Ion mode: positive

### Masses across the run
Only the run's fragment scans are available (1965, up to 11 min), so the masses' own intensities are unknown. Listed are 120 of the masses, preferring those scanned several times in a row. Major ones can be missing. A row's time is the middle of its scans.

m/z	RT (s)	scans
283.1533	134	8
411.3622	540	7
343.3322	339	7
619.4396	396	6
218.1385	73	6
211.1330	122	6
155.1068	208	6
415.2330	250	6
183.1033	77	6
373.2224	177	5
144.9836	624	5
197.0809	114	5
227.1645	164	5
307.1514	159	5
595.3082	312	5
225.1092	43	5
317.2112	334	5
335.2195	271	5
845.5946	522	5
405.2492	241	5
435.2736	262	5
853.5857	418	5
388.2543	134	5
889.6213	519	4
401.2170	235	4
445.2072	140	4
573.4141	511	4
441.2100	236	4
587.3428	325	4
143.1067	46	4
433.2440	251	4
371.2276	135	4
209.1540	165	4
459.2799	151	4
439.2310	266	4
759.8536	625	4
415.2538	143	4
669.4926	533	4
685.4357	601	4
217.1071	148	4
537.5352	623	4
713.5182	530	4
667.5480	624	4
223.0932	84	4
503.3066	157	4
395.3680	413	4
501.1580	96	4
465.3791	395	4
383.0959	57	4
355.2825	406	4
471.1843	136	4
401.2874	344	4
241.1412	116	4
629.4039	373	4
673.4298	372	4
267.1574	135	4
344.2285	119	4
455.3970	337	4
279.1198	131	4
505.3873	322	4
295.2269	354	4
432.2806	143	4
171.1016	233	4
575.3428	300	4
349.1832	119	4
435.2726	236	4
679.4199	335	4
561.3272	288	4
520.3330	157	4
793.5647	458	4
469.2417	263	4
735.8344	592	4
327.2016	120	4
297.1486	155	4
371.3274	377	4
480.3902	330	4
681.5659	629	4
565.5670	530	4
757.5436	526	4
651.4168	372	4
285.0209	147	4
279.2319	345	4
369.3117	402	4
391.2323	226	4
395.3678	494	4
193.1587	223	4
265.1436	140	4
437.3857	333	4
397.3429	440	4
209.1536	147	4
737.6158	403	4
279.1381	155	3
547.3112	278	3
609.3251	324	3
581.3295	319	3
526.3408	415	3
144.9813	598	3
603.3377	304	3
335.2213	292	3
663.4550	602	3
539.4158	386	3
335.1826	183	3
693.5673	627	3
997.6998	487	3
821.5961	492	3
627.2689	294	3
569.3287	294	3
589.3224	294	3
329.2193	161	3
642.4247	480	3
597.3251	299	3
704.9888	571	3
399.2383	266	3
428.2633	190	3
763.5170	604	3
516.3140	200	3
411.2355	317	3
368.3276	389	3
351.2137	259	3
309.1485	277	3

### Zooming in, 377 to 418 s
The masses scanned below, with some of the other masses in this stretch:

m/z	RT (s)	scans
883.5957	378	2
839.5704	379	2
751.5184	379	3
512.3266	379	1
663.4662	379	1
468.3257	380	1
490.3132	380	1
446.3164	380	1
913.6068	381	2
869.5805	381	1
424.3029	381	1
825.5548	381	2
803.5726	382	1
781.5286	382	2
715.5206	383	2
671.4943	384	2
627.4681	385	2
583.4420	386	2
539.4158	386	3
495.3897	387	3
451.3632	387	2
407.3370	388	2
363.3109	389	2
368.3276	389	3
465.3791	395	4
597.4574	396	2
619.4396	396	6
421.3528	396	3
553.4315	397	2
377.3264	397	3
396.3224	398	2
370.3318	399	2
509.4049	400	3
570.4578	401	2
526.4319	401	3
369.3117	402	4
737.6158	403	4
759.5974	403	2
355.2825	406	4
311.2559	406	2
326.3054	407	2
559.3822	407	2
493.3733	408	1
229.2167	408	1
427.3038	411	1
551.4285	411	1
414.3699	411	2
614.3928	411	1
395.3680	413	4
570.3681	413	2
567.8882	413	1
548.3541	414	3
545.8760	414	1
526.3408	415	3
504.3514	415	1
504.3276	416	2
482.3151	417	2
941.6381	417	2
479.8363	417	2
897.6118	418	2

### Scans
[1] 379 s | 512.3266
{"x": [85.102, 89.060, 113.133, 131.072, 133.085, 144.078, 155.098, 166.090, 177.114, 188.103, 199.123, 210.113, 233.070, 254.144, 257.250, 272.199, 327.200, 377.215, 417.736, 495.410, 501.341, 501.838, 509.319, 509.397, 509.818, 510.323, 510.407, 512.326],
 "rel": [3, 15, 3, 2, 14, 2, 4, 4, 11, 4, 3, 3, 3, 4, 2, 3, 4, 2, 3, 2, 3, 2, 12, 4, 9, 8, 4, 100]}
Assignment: Low-mass fragments fit 113.133 C8H17+, 89.060 C4H9O2+. Commonly read as 89.060 (polyethylene glycol unit), though other structures fit.

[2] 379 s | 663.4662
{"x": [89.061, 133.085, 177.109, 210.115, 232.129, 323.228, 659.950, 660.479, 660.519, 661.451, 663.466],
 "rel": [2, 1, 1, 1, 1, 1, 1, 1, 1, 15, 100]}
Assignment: Ion formula C33H68NaO11+; adduct and structure open. Another ion of the same compound would help confirm this.

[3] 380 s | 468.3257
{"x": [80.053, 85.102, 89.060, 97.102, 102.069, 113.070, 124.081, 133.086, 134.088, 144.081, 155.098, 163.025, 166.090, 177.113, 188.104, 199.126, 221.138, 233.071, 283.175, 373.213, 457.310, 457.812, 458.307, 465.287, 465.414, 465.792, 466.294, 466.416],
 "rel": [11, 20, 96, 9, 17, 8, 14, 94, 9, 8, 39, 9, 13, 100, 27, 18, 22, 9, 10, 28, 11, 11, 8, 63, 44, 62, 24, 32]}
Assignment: Low-mass fragments fit 144.081 C10H10N+, 89.060 C4H9O2+. Commonly read as 89.060 (polyethylene glycol unit), though other structures fit.

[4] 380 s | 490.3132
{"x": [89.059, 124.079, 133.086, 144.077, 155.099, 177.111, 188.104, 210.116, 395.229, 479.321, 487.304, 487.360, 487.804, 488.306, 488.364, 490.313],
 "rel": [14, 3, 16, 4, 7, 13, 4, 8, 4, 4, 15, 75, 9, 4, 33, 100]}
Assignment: Low-mass fragments fit 144.077 C5H10N3O2+, 133.086 C6H13O3+, 89.059 C4H9O2+. Commonly read as 133.086 (polyethylene glycol unit), 89.059 (polyethylene glycol unit), though other structures fit.

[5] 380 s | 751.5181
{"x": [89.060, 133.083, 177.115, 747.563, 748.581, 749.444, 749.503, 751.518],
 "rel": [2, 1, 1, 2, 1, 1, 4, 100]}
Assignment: Ion formula probably C43H77O6P2+. A better scan would help confirm this.

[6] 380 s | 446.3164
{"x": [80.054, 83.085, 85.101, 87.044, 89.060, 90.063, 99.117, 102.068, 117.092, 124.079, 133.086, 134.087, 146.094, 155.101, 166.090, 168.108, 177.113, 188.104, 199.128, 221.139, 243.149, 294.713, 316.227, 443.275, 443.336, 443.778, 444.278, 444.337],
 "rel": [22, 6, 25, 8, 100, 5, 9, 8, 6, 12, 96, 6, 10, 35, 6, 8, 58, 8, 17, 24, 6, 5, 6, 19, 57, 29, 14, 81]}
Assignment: Low-mass fragments fit 133.086 C6H13O3+, 117.092 C6H13O2+, 99.117 C7H15+, 89.060 C4H9O2+, 87.044 C4H7O2+, 85.101 C6H13+, 83.085 C6H11+. Commonly read as 133.086 (polyethylene glycol unit), 89.060 (polyethylene glycol unit), though other structures fit.

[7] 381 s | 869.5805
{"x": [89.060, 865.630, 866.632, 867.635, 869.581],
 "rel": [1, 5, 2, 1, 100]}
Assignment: Ion formula probably C42H86NaO16+. Another ion of the same compound would help confirm this.

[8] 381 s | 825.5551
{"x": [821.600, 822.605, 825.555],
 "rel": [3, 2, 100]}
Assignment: Ion formula probably C40H82NaO15+. Another ion of the same compound would help confirm this.

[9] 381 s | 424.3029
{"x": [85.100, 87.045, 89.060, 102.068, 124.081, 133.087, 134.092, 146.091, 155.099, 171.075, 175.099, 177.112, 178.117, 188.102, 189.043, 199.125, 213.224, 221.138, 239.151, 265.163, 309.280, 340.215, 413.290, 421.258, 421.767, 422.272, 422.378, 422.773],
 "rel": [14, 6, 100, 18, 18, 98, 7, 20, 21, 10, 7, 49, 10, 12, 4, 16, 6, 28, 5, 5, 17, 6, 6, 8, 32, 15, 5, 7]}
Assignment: Low-mass fragments fit 133.087 C6H13O3+, 89.060 C4H9O2+. Commonly read as 133.087 (polyethylene glycol unit), 89.060 (polyethylene glycol unit), though other structures fit.

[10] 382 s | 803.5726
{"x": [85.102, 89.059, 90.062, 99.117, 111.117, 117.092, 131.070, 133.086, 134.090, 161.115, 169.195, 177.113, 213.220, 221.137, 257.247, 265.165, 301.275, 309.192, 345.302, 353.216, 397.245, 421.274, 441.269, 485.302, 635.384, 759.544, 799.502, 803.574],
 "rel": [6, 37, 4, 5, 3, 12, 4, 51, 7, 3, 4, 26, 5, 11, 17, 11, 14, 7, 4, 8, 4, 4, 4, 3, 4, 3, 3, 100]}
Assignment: [M+H]+ of C40H82O15; a weak lead is CCCCCCCCCCCCOCCOCCOCCOCCOCCOCCOCCOCCOCCOCCOCCOCCOCCOCCO or something close to it. Confidence 0.50.
Ranked candidates for C40H82O15 [M+H]+:
  0.38 CCCCCCCCCCCCOCCOCCOCCOCCOCCOCCOCCOCCOCCOCCOCCOCCOCCOCCO
  0.62 none of these
Assigned peaks:
  803.574 = C40H83O15+ precursor
  759.544 = C38H79O14+ (loss of C2H4O)
  635.384 = C28H59O15+
  441.269 = C20H41O10+
  421.274 = C28H37O3+
  353.216 = C16H33O8+
  309.192 = C14H29O7+
  301.275 = C18H37O3+
  265.165 = C12H25O6+
  257.247 = C16H33O2+
  177.113 = C8H17O4+
  169.195 = C12H25+
  133.086 = C6H13O3+
  131.070 = C6H11O3+
  117.092 = C6H13O2+
  111.117 = C8H15+
  99.117 = C7H15+
  89.059 = C4H9O2+

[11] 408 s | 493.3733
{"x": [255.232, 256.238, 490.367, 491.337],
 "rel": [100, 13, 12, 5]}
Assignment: Ion formula probably C26H53O8+. A better scan would help confirm this. Confidence 0.78.
Ranked candidates for C26H52O8 [M+H]+:
  0.15 CCCCCCCCCCCCCC(=O)OCCOCCOCCOCCOCCOCCO
  0.85 none of these
Assigned peaks:
  255.232 = C16H31O2+

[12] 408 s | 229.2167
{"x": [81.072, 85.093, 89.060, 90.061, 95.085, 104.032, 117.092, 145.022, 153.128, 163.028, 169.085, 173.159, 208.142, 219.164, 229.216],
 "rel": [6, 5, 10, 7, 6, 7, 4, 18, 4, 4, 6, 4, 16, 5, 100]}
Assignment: Ion formula C14H29O2+; adduct and structure open. A better scan would help confirm this.

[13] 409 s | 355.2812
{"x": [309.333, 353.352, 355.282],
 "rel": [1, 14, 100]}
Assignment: Ion formula probably C19H40NaO4+. Another ion of the same compound would help confirm this.

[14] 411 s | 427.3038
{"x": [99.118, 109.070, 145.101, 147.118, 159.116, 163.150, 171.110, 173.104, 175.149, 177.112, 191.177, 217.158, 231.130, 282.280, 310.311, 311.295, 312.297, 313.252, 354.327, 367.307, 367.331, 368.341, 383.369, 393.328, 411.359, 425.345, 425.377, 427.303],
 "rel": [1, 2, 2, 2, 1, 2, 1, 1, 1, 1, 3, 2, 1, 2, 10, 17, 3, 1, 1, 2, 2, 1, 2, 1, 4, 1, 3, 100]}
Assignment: Ion formula probably C22H44NaO6+. Another ion of the same compound would help confirm this.

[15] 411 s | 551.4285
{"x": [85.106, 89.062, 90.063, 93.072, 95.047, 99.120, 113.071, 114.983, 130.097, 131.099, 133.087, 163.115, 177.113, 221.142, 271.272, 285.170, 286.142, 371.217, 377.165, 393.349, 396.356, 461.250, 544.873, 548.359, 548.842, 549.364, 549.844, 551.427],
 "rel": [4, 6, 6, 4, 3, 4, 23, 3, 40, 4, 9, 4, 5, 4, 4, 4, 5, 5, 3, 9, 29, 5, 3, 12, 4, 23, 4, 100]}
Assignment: Low-mass fragments fit 113.071 C5H9N2O+.

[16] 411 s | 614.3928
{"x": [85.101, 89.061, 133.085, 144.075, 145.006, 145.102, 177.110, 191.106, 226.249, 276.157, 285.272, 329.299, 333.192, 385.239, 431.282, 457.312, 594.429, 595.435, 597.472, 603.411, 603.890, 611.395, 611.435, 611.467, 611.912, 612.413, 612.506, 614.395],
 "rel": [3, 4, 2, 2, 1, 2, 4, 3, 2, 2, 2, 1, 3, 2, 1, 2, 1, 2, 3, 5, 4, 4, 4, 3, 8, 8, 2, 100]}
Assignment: Low-mass fragments fit 145.102 C11H13+, 85.101 C6H13+.

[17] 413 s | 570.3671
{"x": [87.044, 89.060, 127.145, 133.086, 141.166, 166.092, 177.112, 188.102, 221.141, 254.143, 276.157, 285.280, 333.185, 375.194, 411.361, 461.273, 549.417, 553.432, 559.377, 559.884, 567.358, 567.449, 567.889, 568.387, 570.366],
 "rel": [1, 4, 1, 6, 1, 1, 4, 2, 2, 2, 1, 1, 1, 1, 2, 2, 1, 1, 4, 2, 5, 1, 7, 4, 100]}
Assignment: Low-mass fragments fit 133.086 C6H13O3+, 89.060 C4H9O2+, 87.044 C4H7O2+. Commonly read as 133.086 (polyethylene glycol unit), 89.060 (polyethylene glycol unit), though other structures fit.

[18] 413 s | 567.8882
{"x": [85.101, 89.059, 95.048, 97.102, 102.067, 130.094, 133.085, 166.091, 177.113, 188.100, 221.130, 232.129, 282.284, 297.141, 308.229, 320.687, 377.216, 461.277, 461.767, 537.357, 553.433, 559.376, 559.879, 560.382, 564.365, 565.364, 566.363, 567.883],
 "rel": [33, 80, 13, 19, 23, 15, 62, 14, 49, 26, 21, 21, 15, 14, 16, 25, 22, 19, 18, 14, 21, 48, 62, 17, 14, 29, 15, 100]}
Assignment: Low-mass fragments fit 89.059 C4H9O2+, 85.101 C6H13+. Commonly read as 89.059 (polyethylene glycol unit), though other structures fit.

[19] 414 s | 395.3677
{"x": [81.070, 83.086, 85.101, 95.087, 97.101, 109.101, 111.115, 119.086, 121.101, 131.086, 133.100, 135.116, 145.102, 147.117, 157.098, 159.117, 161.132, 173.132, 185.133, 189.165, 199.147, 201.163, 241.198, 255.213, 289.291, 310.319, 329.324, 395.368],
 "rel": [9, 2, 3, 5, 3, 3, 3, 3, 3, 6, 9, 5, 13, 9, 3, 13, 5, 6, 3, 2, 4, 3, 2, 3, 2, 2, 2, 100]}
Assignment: Ion formula probably C29H47+. Confidence 0.88. Class: Steroids and steroid derivatives.
Ranked candidates:
  0.19 Ikshusterol, CCC(CCC(C)C1CCC2C3C(O)C=C4CC(O)CCC4(C)C3CCC12C)C(C)C as [M+H-2H2O]+
  0.04 Stigmast-4-ene-3,6-diol, CCC(CCC(C)C1CCC2C3CC(O)C4=CC(O)CCC4(C)C3CCC12C)C(C)C as [M+H-2H2O]+
  0.04 CCC(CCC(C)C1CCC2C3C=CC4=CC=CCC4(C)C3CCC12C)C(C)C as [M+H]+
  0.73 none of these
Assigned peaks:
  395.368 = C29H47+ precursor
  201.163 = C15H21+
  189.165 = C14H21+
  185.133 = C14H17+
  173.132 = C13H17+
  161.132 = C12H17+
  159.117 = C12H15+
  147.117 = C11H15+
  145.102 = C11H13+
  135.116 = C10H15+
  131.086 = C10H11+
  121.101 = C9H13+
  119.086 = C9H11+
  109.101 = C8H13+
  97.101 = C7H13+
  85.101 = C6H13+
  83.086 = C6H11+
  81.070 = C6H9+

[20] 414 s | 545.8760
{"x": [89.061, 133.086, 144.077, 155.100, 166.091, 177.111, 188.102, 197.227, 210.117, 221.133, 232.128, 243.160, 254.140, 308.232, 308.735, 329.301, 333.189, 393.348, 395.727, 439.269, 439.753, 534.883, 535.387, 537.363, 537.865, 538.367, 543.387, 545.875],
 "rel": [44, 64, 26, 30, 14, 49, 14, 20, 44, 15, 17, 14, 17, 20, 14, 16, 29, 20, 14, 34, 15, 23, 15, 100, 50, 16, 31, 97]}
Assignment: Low-mass fragments fit 144.077 C5H10N3O2+, 133.086 C6H13O3+. Commonly read as 133.086 (polyethylene glycol unit), though other structures fit.

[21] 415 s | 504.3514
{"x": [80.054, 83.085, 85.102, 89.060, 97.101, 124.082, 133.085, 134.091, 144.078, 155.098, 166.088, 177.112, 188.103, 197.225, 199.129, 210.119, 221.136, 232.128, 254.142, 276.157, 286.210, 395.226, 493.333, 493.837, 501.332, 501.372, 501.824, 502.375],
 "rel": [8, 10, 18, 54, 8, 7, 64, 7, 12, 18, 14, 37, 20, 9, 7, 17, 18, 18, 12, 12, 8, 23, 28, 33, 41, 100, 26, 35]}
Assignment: Low-mass fragments fit 97.101 C7H13+, 89.060 C4H9O2+, 85.102 C6H13+, 83.085 C6H11+. Commonly read as 89.060 (polyethylene glycol unit), though other structures fit.

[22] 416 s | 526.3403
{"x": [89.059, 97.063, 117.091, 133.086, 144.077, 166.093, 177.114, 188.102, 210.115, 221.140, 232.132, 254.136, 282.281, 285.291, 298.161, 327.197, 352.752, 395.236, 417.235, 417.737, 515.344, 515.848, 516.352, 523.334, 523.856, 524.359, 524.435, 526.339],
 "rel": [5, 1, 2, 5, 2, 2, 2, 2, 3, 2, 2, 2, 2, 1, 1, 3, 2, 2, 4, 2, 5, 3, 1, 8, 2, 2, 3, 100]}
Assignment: Low-mass fragments fit 144.077 C5H10N3O2+, 133.086 C6H13O3+, 89.059 C4H9O2+. Commonly read as 133.086 (polyethylene glycol unit), 89.059 (polyethylene glycol unit), though other structures fit.

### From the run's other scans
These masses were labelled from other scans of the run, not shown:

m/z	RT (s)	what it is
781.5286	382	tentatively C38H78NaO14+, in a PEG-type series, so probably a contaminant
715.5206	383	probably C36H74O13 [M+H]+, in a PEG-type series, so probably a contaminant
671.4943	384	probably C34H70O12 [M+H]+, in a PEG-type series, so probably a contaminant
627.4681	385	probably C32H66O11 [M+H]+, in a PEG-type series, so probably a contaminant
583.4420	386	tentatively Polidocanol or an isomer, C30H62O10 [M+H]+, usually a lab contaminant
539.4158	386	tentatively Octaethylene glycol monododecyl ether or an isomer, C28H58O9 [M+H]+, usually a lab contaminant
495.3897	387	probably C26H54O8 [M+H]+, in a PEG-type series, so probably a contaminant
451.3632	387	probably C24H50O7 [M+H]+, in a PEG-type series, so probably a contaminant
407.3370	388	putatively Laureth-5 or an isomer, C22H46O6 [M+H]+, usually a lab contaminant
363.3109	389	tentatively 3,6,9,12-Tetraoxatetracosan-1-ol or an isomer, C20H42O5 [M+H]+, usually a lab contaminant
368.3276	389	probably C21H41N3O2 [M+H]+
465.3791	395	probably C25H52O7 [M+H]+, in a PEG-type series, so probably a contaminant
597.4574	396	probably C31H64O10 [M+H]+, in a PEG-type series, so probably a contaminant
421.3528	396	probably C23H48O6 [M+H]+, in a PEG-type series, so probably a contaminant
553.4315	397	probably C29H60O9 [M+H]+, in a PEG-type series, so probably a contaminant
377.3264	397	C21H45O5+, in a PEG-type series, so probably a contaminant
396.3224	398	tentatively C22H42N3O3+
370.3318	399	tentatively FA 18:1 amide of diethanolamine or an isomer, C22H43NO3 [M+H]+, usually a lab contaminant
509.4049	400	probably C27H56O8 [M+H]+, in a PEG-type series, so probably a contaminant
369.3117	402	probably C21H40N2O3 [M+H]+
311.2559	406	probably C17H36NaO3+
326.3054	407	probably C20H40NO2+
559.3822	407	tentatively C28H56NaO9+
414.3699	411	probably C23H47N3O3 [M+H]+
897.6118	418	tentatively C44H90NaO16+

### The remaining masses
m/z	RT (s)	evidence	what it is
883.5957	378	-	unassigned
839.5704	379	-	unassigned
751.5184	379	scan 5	tentatively C43H77O6P2+
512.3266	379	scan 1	unassigned
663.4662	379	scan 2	probably C33H68NaO11+
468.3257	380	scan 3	unassigned
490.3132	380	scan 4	unassigned
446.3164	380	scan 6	unassigned
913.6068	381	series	likely an ethoxylated polymer, in a series 44.026 Da apart in neutral mass
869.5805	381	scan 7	tentatively C42H86NaO16+, in a PEG-type series, so probably a contaminant
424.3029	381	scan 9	unassigned
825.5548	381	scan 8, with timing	probably [M+Na]+ of the molecule that gives 803.5726 (C40H82O15), usually a lab contaminant
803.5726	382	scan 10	tentatively CCCCCCCCCCCCOCCOCCOCCOCCOCCOCCOCCOCCOCCOCCOCCOCCOCCOCCO or an isomer, C40H82O15 [M+H]+, usually a lab contaminant
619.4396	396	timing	probably [M+Na]+ of the molecule that gives 597.4574 (C31H64O10), in a PEG-type series, so probably a contaminant
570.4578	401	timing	probably [M+NH4]+ of the molecule that gives 553.4315 (C29H60O9), in a PEG-type series, so probably a contaminant
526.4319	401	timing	probably [M+NH4]+ of the molecule that gives 509.4049 (C27H56O8), in a PEG-type series, so probably a contaminant
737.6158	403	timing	probably [2M+H]+ of the molecule that gives 369.3117 (C21H40N2O3)
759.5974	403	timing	probably [2M+Na]+ of the molecule that gives 369.3117 (C21H40N2O3)
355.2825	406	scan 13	tentatively C19H40NaO4+
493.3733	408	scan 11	tentatively C26H53O8+
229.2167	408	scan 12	probably C14H29O2+
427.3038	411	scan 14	tentatively C22H44NaO6+
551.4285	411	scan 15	unassigned
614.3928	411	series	likely an ethoxylated polymer, in a series 44.026 Da apart in neutral mass
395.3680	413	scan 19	tentatively C29H47+
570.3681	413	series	likely an ethoxylated polymer, in a series 44.026 Da apart in neutral mass
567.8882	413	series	likely an ethoxylated polymer, in a series 44.026 Da apart in neutral mass
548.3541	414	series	likely an ethoxylated polymer, in a series 44.026 Da apart in neutral mass
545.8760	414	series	likely an ethoxylated polymer, in a series 44.026 Da apart in neutral mass
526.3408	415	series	likely an ethoxylated polymer, in a series 44.026 Da apart in neutral mass
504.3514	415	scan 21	unassigned
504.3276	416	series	likely an ethoxylated polymer, in a series 44.026 Da apart in neutral mass
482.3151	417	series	likely an ethoxylated polymer, in a series 44.026 Da apart in neutral mass
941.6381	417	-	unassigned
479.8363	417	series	likely an ethoxylated polymer, in a series 44.026 Da apart in neutral mass

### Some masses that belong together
- At 382 s, 2 masses probably come from one molecule, tentatively CCCCCCCCCCCCOCCOCCOCCOCCOCCOCCOCCOCCOCCOCCOCCOCCOCCOCCO or an isomer (C40H82O15), usually a lab contaminant: 803.5726 [M+H]+ and 825.5548 [M+Na]+.
- At 396 s, 2 masses probably come from one molecule, C31H64O10, in a PEG-type series, so probably a contaminant: 597.4574 [M+H]+ and 619.4396 [M+Na]+.
- At 397 s, 2 masses probably come from one molecule, C29H60O9, in a PEG-type series, so probably a contaminant: 553.4315 [M+H]+ and 570.4578 [M+NH4]+.
- At 400 s, 2 masses probably come from one molecule, C27H56O8, in a PEG-type series, so probably a contaminant: 509.4049 [M+H]+ and 526.4319 [M+NH4]+.
- At 402 s, 3 masses probably come from one molecule, C21H40N2O3: 369.3117 [M+H]+, 737.6158 [2M+H]+ and 759.5974 [2M+Na]+.